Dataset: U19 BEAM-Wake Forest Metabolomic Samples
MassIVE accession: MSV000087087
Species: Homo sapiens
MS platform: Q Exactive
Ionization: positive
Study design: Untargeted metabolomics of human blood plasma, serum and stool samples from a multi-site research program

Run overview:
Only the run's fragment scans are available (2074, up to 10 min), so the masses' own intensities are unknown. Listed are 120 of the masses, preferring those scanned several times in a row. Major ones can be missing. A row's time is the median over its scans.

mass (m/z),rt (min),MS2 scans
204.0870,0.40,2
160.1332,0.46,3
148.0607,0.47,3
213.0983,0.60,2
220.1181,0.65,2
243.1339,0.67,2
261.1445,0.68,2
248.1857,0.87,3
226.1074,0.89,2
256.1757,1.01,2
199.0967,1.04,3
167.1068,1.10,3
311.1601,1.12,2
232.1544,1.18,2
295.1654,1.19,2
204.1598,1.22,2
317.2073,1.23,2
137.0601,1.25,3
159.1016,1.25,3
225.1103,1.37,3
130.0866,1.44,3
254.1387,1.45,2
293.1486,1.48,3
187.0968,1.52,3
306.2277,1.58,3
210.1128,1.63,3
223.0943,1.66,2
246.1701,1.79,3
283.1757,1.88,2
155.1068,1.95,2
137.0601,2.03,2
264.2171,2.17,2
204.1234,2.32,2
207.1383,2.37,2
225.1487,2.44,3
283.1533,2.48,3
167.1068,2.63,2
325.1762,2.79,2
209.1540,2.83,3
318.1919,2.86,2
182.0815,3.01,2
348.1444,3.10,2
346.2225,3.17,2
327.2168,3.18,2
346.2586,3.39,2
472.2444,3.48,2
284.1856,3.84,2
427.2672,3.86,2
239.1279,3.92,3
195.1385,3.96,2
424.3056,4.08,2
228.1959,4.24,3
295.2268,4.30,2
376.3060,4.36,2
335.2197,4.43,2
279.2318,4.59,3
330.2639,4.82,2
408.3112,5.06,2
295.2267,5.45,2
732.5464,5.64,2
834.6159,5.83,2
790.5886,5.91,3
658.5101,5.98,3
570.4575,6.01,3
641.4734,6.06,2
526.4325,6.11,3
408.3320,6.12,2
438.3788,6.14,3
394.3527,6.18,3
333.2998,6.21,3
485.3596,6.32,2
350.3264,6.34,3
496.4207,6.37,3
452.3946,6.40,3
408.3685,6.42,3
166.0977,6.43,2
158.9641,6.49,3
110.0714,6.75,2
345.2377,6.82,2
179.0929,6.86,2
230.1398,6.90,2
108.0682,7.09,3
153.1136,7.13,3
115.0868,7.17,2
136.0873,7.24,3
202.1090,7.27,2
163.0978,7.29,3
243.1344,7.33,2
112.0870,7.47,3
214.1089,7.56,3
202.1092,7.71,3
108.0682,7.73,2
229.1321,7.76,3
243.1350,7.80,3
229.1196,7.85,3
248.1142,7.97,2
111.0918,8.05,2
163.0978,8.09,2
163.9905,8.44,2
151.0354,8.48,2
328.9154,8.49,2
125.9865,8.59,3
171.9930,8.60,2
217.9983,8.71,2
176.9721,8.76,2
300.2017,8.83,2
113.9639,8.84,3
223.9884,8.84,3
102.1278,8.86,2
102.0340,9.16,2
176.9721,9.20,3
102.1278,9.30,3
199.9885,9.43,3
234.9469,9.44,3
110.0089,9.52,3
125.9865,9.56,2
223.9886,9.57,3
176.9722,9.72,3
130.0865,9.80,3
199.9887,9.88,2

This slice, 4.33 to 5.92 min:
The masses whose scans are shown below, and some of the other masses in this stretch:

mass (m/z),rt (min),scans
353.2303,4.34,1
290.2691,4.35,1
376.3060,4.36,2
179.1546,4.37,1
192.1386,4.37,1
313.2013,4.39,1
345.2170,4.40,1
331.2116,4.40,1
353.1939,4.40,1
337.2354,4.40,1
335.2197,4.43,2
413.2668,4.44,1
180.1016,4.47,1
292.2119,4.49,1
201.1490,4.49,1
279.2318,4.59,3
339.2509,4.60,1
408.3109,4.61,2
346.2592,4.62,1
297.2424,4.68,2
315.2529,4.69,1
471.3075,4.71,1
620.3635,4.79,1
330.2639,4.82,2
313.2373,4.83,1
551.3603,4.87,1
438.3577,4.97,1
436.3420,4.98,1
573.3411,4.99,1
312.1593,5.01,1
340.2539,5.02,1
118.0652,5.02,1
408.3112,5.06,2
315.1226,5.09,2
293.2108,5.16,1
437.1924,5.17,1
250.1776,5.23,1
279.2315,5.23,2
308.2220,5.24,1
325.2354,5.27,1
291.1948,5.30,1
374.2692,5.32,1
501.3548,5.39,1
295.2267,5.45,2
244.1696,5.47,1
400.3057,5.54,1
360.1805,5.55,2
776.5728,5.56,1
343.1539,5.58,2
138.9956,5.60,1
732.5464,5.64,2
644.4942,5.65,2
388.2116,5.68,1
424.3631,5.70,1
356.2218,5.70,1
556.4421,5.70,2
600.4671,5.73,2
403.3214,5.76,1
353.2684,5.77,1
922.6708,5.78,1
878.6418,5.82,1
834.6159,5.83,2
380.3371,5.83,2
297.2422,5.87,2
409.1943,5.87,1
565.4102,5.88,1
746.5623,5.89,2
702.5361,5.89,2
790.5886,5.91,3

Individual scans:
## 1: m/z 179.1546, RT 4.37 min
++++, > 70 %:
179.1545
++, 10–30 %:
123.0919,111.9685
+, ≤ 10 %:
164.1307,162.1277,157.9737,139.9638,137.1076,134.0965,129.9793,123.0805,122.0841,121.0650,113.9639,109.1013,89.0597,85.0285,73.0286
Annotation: Ion formula probably C11H19N2+.

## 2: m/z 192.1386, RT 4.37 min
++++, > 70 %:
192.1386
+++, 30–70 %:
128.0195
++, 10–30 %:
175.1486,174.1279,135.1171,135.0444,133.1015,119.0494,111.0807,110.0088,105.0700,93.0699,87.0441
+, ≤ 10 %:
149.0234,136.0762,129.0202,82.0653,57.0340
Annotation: Ion formula probably C12H18NO+. The call may need more than this one scan.
Ranked candidates for C12H17NO [M+H]+:
DEET, CCN(CC)C(=O)c1cccc(C)c1 (11%)
N,N-diethyl-4-methylbenzamide, CCN(CC)C(=O)c1ccc(C)cc1 (4%)
something else (85%)
Peaks:
192.1386 C12H18NO+ precursor
174.1279 C12H16N+
136.0762 C8H10NO+
135.1171 C10H15+
133.1015 C10H13+
119.0494 C8H7O+
111.0807 C7H11O+
105.0700 C8H9+
93.0699 C7H9+
82.0653 C5H8N+
57.0340 C3H5O+

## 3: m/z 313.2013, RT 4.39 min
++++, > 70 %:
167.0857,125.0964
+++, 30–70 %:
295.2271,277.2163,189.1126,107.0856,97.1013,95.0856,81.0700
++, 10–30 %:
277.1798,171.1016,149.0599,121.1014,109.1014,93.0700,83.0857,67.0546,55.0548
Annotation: Ion formula probably C17H29O5+.
Peaks:
277.1798 C17H25O3+
189.1126 C9H17O4+
171.1016 C9H15O3+
167.0857 C13H11+
149.0599 C9H9O2+
125.0964 C8H13O+
121.1014 C9H13+
109.1014 C8H13+
107.0856 C8H11+
97.1013 C7H13+
95.0856 C7H11+
93.0700 C7H9+
83.0857 C6H11+
81.0700 C6H9+
67.0546 C5H7+
55.0548 C4H7+

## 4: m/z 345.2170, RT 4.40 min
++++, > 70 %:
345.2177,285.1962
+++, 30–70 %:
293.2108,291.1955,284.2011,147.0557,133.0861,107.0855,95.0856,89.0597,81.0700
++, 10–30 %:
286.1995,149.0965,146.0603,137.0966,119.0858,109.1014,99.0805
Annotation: Likely formula C20H28N2O3 ([M+H]+, ion C20H29N2O3+). This scan alone may not settle the call.
Peaks:
345.2177 C20H29N2O3+ precursor
291.1955 C18H27O3+
285.1962 C18H25N2O+
284.2011 C19H26NO+
149.0965 C10H13O+
147.0557 C8H7N2O+
146.0603 C9H8NO+
137.0966 C9H13O+
119.0858 C9H11+
109.1014 C8H13+
107.0855 C8H11+
99.0805 C6H11O+
95.0856 C7H11+
81.0700 C6H9+

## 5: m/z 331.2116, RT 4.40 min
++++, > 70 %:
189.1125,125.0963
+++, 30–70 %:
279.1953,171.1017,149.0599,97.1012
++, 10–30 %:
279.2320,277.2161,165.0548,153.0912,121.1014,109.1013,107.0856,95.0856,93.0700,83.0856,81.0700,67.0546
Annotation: Likely formula C17H30O6 ([M+H]+, ion C17H31O6+).
Peaks:
189.1125 C9H17O4+
171.1017 C9H15O3+
165.0548 C9H9O3+
153.0912 C9H13O2+
149.0599 C9H9O2+
125.0963 C8H13O+
121.1014 C9H13+
109.1013 C8H13+
107.0856 C8H11+
97.1012 C7H13+
95.0856 C7H11+
93.0700 C7H9+
83.0856 C6H11+
81.0700 C6H9+
67.0546 C5H7+

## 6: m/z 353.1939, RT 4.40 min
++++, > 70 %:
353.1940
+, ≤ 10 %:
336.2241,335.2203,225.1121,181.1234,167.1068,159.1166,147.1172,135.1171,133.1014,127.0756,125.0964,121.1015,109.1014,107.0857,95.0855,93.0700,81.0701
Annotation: Comes out with scan 5, and together they fit one molecule, C17H30O6, as [M+H]+ there and [M+Na]+ here. That would make the ion C17H30NaO6+.
Peaks:
353.1940 C17H30NaO6+ precursor
225.1121 C12H17O4+
181.1234 C11H17O2+
167.1068 C10H15O2+
159.1166 C12H15+
147.1172 C11H15+
135.1171 C10H15+
133.1014 C10H13+
127.0756 C7H11O2+
125.0964 C8H13O+
121.1015 C9H13+
109.1014 C8H13+
107.0857 C8H11+
95.0855 C7H11+
93.0700 C7H9+
81.0701 C6H9+

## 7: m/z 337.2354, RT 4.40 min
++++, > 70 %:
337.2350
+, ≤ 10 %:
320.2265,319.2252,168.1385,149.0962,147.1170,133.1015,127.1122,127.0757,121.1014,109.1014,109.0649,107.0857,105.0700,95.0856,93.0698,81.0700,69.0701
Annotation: A weak lead: FA 18:1;O2, C18H34O4, [M+Na]+. Another ion of the same compound would help confirm this.
Peaks:
337.2350 C18H34NaO4+ precursor
319.2252 C18H32NaO3+
149.0962 C10H13O+
147.1170 C11H15+
133.1015 C10H13+
127.1122 C8H15O+
127.0757 C7H11O2+
121.1014 C9H13+
109.1014 C8H13+
109.0649 C7H9O+
107.0857 C8H11+
105.0700 C8H9+
95.0856 C7H11+
93.0698 C7H9+
81.0700 C6H9+
69.0701 C5H9+

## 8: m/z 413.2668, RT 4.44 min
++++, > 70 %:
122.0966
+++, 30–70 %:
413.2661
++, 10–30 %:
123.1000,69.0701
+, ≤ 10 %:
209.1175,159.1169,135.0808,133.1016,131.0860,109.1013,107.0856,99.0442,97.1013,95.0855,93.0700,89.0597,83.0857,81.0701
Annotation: Ion formula probably C24H38NaO4+. This scan alone may not settle the call. Much of the strong signal is not assigned to this ion.

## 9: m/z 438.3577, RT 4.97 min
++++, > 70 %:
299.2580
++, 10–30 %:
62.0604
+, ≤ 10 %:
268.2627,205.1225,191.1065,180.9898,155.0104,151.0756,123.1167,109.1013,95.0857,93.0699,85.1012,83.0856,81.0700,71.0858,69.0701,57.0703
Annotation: Ion formula probably C26H48NO4+. This scan alone may not settle the call.
Peaks:
299.2580 C18H35O3+
191.1065 C12H15O2+
151.0756 C9H11O2+
109.1013 C8H13+
95.0857 C7H11+
85.1012 C6H13+
81.0700 C6H9+
71.0858 C5H11+
69.0701 C5H9+
57.0703 C4H9+

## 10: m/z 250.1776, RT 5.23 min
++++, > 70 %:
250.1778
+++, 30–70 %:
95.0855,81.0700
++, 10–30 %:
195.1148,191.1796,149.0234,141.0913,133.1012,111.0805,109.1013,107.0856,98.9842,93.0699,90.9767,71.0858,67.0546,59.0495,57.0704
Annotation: The ion is C13H25NNaO2+. Another ion of the same compound would help confirm this.
Peaks:
250.1778 C13H25NNaO2+ precursor
141.0913 C8H13O2+
133.1012 C10H13+
111.0805 C7H11O+
109.1013 C8H13+
107.0856 C8H11+
95.0855 C7H11+
93.0699 C7H9+
81.0700 C6H9+
71.0858 C5H11+
67.0546 C5H7+
59.0495 C3H7O+
57.0704 C4H9+

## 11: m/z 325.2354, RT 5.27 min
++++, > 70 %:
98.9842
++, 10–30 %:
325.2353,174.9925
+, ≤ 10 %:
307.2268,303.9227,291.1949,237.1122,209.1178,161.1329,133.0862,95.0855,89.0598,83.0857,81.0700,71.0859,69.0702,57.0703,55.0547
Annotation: Small ions: 133.0862 C6H13O3+, 95.0855 C7H11+, 89.0598 C4H9O2+, 83.0857 C6H11+, 81.0700 C6H9+, 71.0859 C5H11+, 69.0702 C5H9+, 57.0703 C4H9+, 55.0547 C4H7+. No formula scored well. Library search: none.

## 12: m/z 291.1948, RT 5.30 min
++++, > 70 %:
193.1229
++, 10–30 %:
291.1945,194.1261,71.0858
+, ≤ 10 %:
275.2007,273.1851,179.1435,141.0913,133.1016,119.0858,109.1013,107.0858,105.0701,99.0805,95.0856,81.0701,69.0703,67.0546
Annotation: The ion is C18H27O3+.
Peaks:
291.1945 C18H27O3+ precursor
193.1229 C12H17O2+
119.0858 C9H11+
99.0805 C6H11O+
95.0856 C7H11+
81.0701 C6H9+
71.0858 C5H11+

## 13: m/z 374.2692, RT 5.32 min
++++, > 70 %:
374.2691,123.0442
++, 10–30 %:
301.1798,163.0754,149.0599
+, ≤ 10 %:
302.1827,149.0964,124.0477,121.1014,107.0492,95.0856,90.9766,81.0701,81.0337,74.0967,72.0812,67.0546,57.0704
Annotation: The ion is C23H36NO3+. Class: Phenols.
Peaks:
374.2691 C23H36NO3+ precursor
301.1798 C19H25O3+
163.0754 C10H11O2+
149.0964 C10H13O+
149.0599 C9H9O2+
123.0442 C7H7O2+
121.1014 C9H13+
107.0492 C7H7O+
95.0856 C7H11+
81.0701 C6H9+
81.0337 C5H5O+
74.0967 C4H12N+
72.0812 C4H10N+
67.0546 C5H7+
57.0704 C4H9+

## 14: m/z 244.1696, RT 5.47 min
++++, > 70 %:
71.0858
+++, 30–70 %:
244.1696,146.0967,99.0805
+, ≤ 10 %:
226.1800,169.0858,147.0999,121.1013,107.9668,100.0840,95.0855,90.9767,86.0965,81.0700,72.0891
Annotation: Likely formula C16H21NO ([M+H]+, ion C16H22NO+). Class: Indoles and derivatives.
Peaks:
244.1696 C16H22NO+ precursor
146.0967 C10H12N+
99.0805 C6H11O+
71.0858 C5H11+

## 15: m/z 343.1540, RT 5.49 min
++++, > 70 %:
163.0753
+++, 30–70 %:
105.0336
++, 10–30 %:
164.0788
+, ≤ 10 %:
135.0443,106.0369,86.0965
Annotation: The ion is C20H23O5+. Class: Benzene and substituted derivatives.
Peaks:
163.0753 C10H11O2+
105.0336 C7H5O+

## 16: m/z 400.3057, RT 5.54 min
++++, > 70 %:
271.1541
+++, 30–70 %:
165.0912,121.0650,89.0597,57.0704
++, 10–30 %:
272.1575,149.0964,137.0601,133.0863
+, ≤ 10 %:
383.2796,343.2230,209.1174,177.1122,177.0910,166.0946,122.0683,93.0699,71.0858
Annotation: Likely Triton X-45(n=4), CC(C)(C)CC(C)(C)c1ccc(OCCOCCOCCOCCO)cc1 (C22H38O5, [M+NH4]+). Class: Benzene and substituted derivatives.
Ranked candidates for C22H38O5 [M+NH4]+:
Triton X-45(n=4), CC(C)(C)CC(C)(C)c1ccc(OCCOCCOCCOCCO)cc1 (77%)
something else (23%)
Peaks:
383.2796 C22H39O5+
271.1541 C14H23O5+ (piece *c1ccc(OCCOCCOCCOCCO)cc1)
209.1174 C12H17O3+
177.0910 C11H13O2+
165.0912 C10H13O2+
149.0964 C10H13O+
137.0601 C8H9O2+
121.0650 C8H9O+
93.0699 C7H9+
71.0858 C5H11+ (piece *CC(C)(C)C)
57.0704 C4H9+ (piece *C(C)(C)C)

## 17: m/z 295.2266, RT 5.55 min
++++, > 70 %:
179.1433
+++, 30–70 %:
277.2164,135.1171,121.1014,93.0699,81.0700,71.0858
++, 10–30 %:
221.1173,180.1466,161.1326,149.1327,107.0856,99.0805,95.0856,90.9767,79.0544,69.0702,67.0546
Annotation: C18H30O3, seen as [M+H]+: FA 18:3;O. Belongs to fatty acid.
Peaks:
277.2164 C18H29O2+
179.1433 C12H19O+
161.1326 C12H17+
149.1327 C11H17+
135.1171 C10H15+
121.1014 C9H13+
107.0856 C8H11+
99.0805 C6H11O+
95.0856 C7H11+
93.0699 C7H9+
81.0700 C6H9+
79.0544 C6H7+
71.0858 C5H11+
69.0702 C5H9+
67.0546 C5H7+

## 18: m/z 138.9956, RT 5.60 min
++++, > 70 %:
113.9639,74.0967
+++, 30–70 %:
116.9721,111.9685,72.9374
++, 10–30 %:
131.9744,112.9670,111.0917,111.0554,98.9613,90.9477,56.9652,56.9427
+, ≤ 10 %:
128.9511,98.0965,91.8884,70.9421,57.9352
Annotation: Reads as inorganic or metal-containing ion.

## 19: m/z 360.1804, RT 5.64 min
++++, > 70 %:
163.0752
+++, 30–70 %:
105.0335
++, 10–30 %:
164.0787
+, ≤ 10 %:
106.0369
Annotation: [M+NH4]+ of C20H22O5; best candidate, uncertain: Di(propylene glycol) dibenzoate, CC(COCC(C)OC(=O)c1ccccc1)OC(=O)c1ccccc1. Class: Benzene and substituted derivatives.
Ranked candidates for C20H22O5 [M+NH4]+:
Di(propylene glycol) dibenzoate, CC(COCC(C)OC(=O)c1ccccc1)OC(=O)c1ccccc1 (63%)
2-(2-benzoyloxypropoxy)propyl benzoate, CC(COC(=O)c1ccccc1)OCC(C)OC(=O)c1ccccc1 (14%)
2-(1-benzoyloxypropan-2-yloxy)propyl benzoate, CC(COC(=O)c1ccccc1)OC(C)COC(=O)c1ccccc1 (6%)
3-(3-benzoyloxypropoxy)propyl benzoate, O=C(OCCCOCCCOC(=O)c1ccccc1)c1ccccc1 (4%)
something else (13%)
Peaks:
163.0752 C10H11O2+
105.0335 C7H5O+

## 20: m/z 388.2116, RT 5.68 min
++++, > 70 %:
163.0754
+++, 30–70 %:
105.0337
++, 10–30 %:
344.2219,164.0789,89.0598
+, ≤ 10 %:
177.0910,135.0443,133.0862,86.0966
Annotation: Likely formula C22H26O5 ([M+NH4]+, ion C22H30NO5+).
Peaks:
344.2219 C21H30NO3+
163.0754 C10H11O2+
135.0443 C8H7O2+
105.0337 C7H5O+

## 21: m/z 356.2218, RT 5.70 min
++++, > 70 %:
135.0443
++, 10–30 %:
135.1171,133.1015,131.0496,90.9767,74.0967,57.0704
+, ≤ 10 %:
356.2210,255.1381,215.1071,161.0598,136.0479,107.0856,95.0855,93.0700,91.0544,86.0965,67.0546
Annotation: The ion is C22H30NO3+. Class: Benzodioxoles.
Peaks:
356.2210 C22H30NO3+ precursor
255.1381 C17H19O2+
215.1071 C14H15O2+
161.0598 C10H9O2+
135.1171 C10H15+
135.0443 C8H7O2+
133.1015 C10H13+
131.0496 C9H7O+
107.0856 C8H11+
95.0855 C7H11+
93.0700 C7H9+
91.0544 C7H7+
86.0965 C5H12N+
74.0967 C4H12N+
67.0546 C5H7+
57.0704 C4H9+

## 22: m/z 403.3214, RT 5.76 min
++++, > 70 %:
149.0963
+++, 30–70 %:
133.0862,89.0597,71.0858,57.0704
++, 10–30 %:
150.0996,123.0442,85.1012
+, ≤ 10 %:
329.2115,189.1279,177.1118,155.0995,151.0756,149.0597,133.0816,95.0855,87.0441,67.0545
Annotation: Ion formula probably C26H43O3+.
Ranked candidates for C26H42O3 [M+H]+:
CC(=O)Oc1c(C)c(C)c2c(c1C)CCC(C)(CCCC(C)CCCC(C)C)O2 (12%)
Cc1cc(C)c2c(c1C)OC(C)(CCCC(C)CCCC(C)CCC(=O)O)CC2 (in silico) (9%)
something else (79%)
Peaks:
189.1279 C13H17O+
151.0756 C9H11O2+
149.0963 C10H13O+
149.0597 C9H9O2+
123.0442 C7H7O2+
95.0855 C7H11+
87.0441 C4H7O2+
85.1012 C6H13+
71.0858 C5H11+
67.0545 C5H7+
57.0704 C4H9+

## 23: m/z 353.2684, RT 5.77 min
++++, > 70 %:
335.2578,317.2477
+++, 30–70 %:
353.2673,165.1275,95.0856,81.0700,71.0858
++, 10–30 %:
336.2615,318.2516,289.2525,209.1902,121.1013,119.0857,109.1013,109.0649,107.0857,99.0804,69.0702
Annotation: Likely formula C21H36O4 ([M+H]+, ion C21H37O4+).
Peaks:
353.2673 C21H37O4+ precursor
335.2578 C21H35O3+
317.2477 C21H33O2+
289.2525 C20H33O+
209.1902 C14H25O+
165.1275 C11H17O+
121.1013 C9H13+
119.0857 C9H11+
109.1013 C8H13+
109.0649 C7H9O+
107.0857 C8H11+
99.0804 C6H11O+
95.0856 C7H11+
81.0700 C6H9+
71.0858 C5H11+
69.0702 C5H9+

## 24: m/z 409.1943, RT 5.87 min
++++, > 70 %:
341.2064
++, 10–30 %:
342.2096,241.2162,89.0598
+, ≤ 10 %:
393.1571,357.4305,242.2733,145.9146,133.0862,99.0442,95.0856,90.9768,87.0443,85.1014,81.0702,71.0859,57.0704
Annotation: Small ions: 133.0862 C6H13O3+, 89.0598 C4H9O2+, 85.1014 C6H13+, 71.0859 C5H11+, 57.0704 C4H9+. Candidate ion formulas, none certain: C18H30N2NaO7+ 0.15. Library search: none.

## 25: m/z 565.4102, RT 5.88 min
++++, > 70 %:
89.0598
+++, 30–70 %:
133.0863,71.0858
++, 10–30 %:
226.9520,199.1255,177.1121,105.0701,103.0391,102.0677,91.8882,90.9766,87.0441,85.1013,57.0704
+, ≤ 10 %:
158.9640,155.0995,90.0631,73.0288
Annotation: Candidate ion formulas, none certain: C33H57O7+ 0.73. If right, neutral C33H56O7, [M+H]+. Under C33H57O7+: fragment formulas: 105.0701 C8H9+, 103.0391 C4H7O3+, 87.0441 C4H7O2+, 85.1013 C6H13+, 73.0288 C3H5O2+, 71.0858 C5H11+, 57.0704 C4H9+. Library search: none.

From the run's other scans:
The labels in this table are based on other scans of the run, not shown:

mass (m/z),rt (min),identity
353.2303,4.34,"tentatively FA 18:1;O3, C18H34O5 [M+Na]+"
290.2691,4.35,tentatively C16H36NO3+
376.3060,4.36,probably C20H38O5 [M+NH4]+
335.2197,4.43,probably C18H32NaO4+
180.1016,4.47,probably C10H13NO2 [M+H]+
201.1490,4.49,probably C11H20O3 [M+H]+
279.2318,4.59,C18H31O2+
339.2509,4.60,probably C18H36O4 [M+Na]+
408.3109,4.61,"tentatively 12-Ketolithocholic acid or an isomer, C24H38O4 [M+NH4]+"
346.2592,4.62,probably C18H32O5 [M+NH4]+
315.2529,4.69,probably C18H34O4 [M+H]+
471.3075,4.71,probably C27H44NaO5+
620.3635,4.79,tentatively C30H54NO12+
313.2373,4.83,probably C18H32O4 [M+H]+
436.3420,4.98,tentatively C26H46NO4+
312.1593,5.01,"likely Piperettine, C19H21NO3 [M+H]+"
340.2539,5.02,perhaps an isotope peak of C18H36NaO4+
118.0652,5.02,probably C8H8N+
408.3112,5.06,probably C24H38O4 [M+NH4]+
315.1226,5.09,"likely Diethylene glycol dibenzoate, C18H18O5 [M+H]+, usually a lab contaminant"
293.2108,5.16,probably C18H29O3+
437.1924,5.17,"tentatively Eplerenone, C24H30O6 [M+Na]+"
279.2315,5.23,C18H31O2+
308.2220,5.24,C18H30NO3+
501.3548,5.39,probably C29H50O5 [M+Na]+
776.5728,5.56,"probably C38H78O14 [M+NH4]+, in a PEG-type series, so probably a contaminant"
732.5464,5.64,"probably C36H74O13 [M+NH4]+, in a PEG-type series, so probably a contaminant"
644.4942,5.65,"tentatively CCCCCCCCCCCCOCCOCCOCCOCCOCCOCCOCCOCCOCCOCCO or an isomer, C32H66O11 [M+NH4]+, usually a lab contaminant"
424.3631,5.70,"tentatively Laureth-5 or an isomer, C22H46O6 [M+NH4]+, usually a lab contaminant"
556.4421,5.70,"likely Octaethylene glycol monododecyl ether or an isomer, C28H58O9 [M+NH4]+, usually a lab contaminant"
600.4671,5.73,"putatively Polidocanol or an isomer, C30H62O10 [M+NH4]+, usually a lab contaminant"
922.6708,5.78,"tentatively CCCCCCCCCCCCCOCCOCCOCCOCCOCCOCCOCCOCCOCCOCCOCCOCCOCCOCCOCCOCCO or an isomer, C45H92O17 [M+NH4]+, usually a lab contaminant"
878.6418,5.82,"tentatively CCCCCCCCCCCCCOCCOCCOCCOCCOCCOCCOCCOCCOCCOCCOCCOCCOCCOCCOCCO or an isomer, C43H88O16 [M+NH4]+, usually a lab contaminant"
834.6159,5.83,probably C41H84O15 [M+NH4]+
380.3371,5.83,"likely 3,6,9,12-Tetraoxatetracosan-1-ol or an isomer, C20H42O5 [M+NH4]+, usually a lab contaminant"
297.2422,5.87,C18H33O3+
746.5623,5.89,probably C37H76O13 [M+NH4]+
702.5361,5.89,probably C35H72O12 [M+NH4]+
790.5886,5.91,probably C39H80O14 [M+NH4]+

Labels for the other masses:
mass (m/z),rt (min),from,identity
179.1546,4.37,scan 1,tentatively C11H19N2+
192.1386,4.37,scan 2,tentatively C12H18NO+
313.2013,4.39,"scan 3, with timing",probably [M+H-H2O]+ of the molecule that gives 331.2116 (C17H30O6)
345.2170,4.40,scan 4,probably C20H28N2O3 [M+H]+
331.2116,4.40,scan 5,probably C17H30O6 [M+H]+
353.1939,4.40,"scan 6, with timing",probably [M+Na]+ of the molecule that gives 331.2116 (C17H30O6)
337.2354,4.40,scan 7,"tentatively FA 18:1;O2, C18H34O4 [M+Na]+"
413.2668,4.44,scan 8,tentatively C24H38NaO4+ (the spectrum may be mixed)
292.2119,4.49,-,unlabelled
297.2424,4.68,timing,probably [M+H-H2O]+ of the molecule that gives 315.2529 (C18H34O4)
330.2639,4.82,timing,probably [M+NH4]+ of the molecule that gives 313.2373 (C18H32O4)
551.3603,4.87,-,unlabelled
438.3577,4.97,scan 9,tentatively C26H48NO4+
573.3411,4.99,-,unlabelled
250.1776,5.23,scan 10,probably C13H25NNaO2+
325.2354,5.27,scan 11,unlabelled
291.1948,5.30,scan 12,C18H27O3+
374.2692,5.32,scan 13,C23H36NO3+
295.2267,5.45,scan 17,"putatively FA 18:3;O, C18H30O3 [M+H]+"
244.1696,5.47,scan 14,probably C16H21NO [M+H]+
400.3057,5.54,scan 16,"likely Triton X-45(n=4), C22H38O5 [M+NH4]+, usually a lab contaminant"
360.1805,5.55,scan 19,"tentatively Di(propylene glycol) dibenzoate, C20H22O5 [M+NH4]+, usually a lab contaminant"
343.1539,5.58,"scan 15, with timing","probably [M+H]+ of the molecule that gives 360.1805 (tentatively Di(propylene glycol) dibenzoate), usually a lab contaminant"
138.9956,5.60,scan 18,probably an inorganic or metal-containing ion
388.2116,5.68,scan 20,probably C22H26O5 [M+NH4]+
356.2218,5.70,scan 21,C22H30NO3+
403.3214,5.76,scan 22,tentatively C26H43O3+
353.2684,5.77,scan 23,probably C21H36O4 [M+H]+
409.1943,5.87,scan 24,unlabelled
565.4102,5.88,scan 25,unlabelled

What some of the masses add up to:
- At 4.40 min, 3 masses probably come from one molecule, C17H30O6: 331.2116 [M+H]+, 353.1939 [M+Na]+ and 313.2013 [M+H-H2O]+.
- At 4.69 min, 2 masses probably come from one molecule, C18H34O4: 315.2529 [M+H]+ and 297.2424 [M+H-H2O]+.
- At 4.83 min, 2 masses probably come from one molecule, C18H32O4: 313.2373 [M+H]+ and 330.2639 [M+NH4]+.
- At 5.55 min, 2 masses probably come from one molecule, tentatively Di(propylene glycol) dibenzoate (C20H22O5), usually a lab contaminant: 360.1805 [M+NH4]+ and 343.1539 [M+H]+.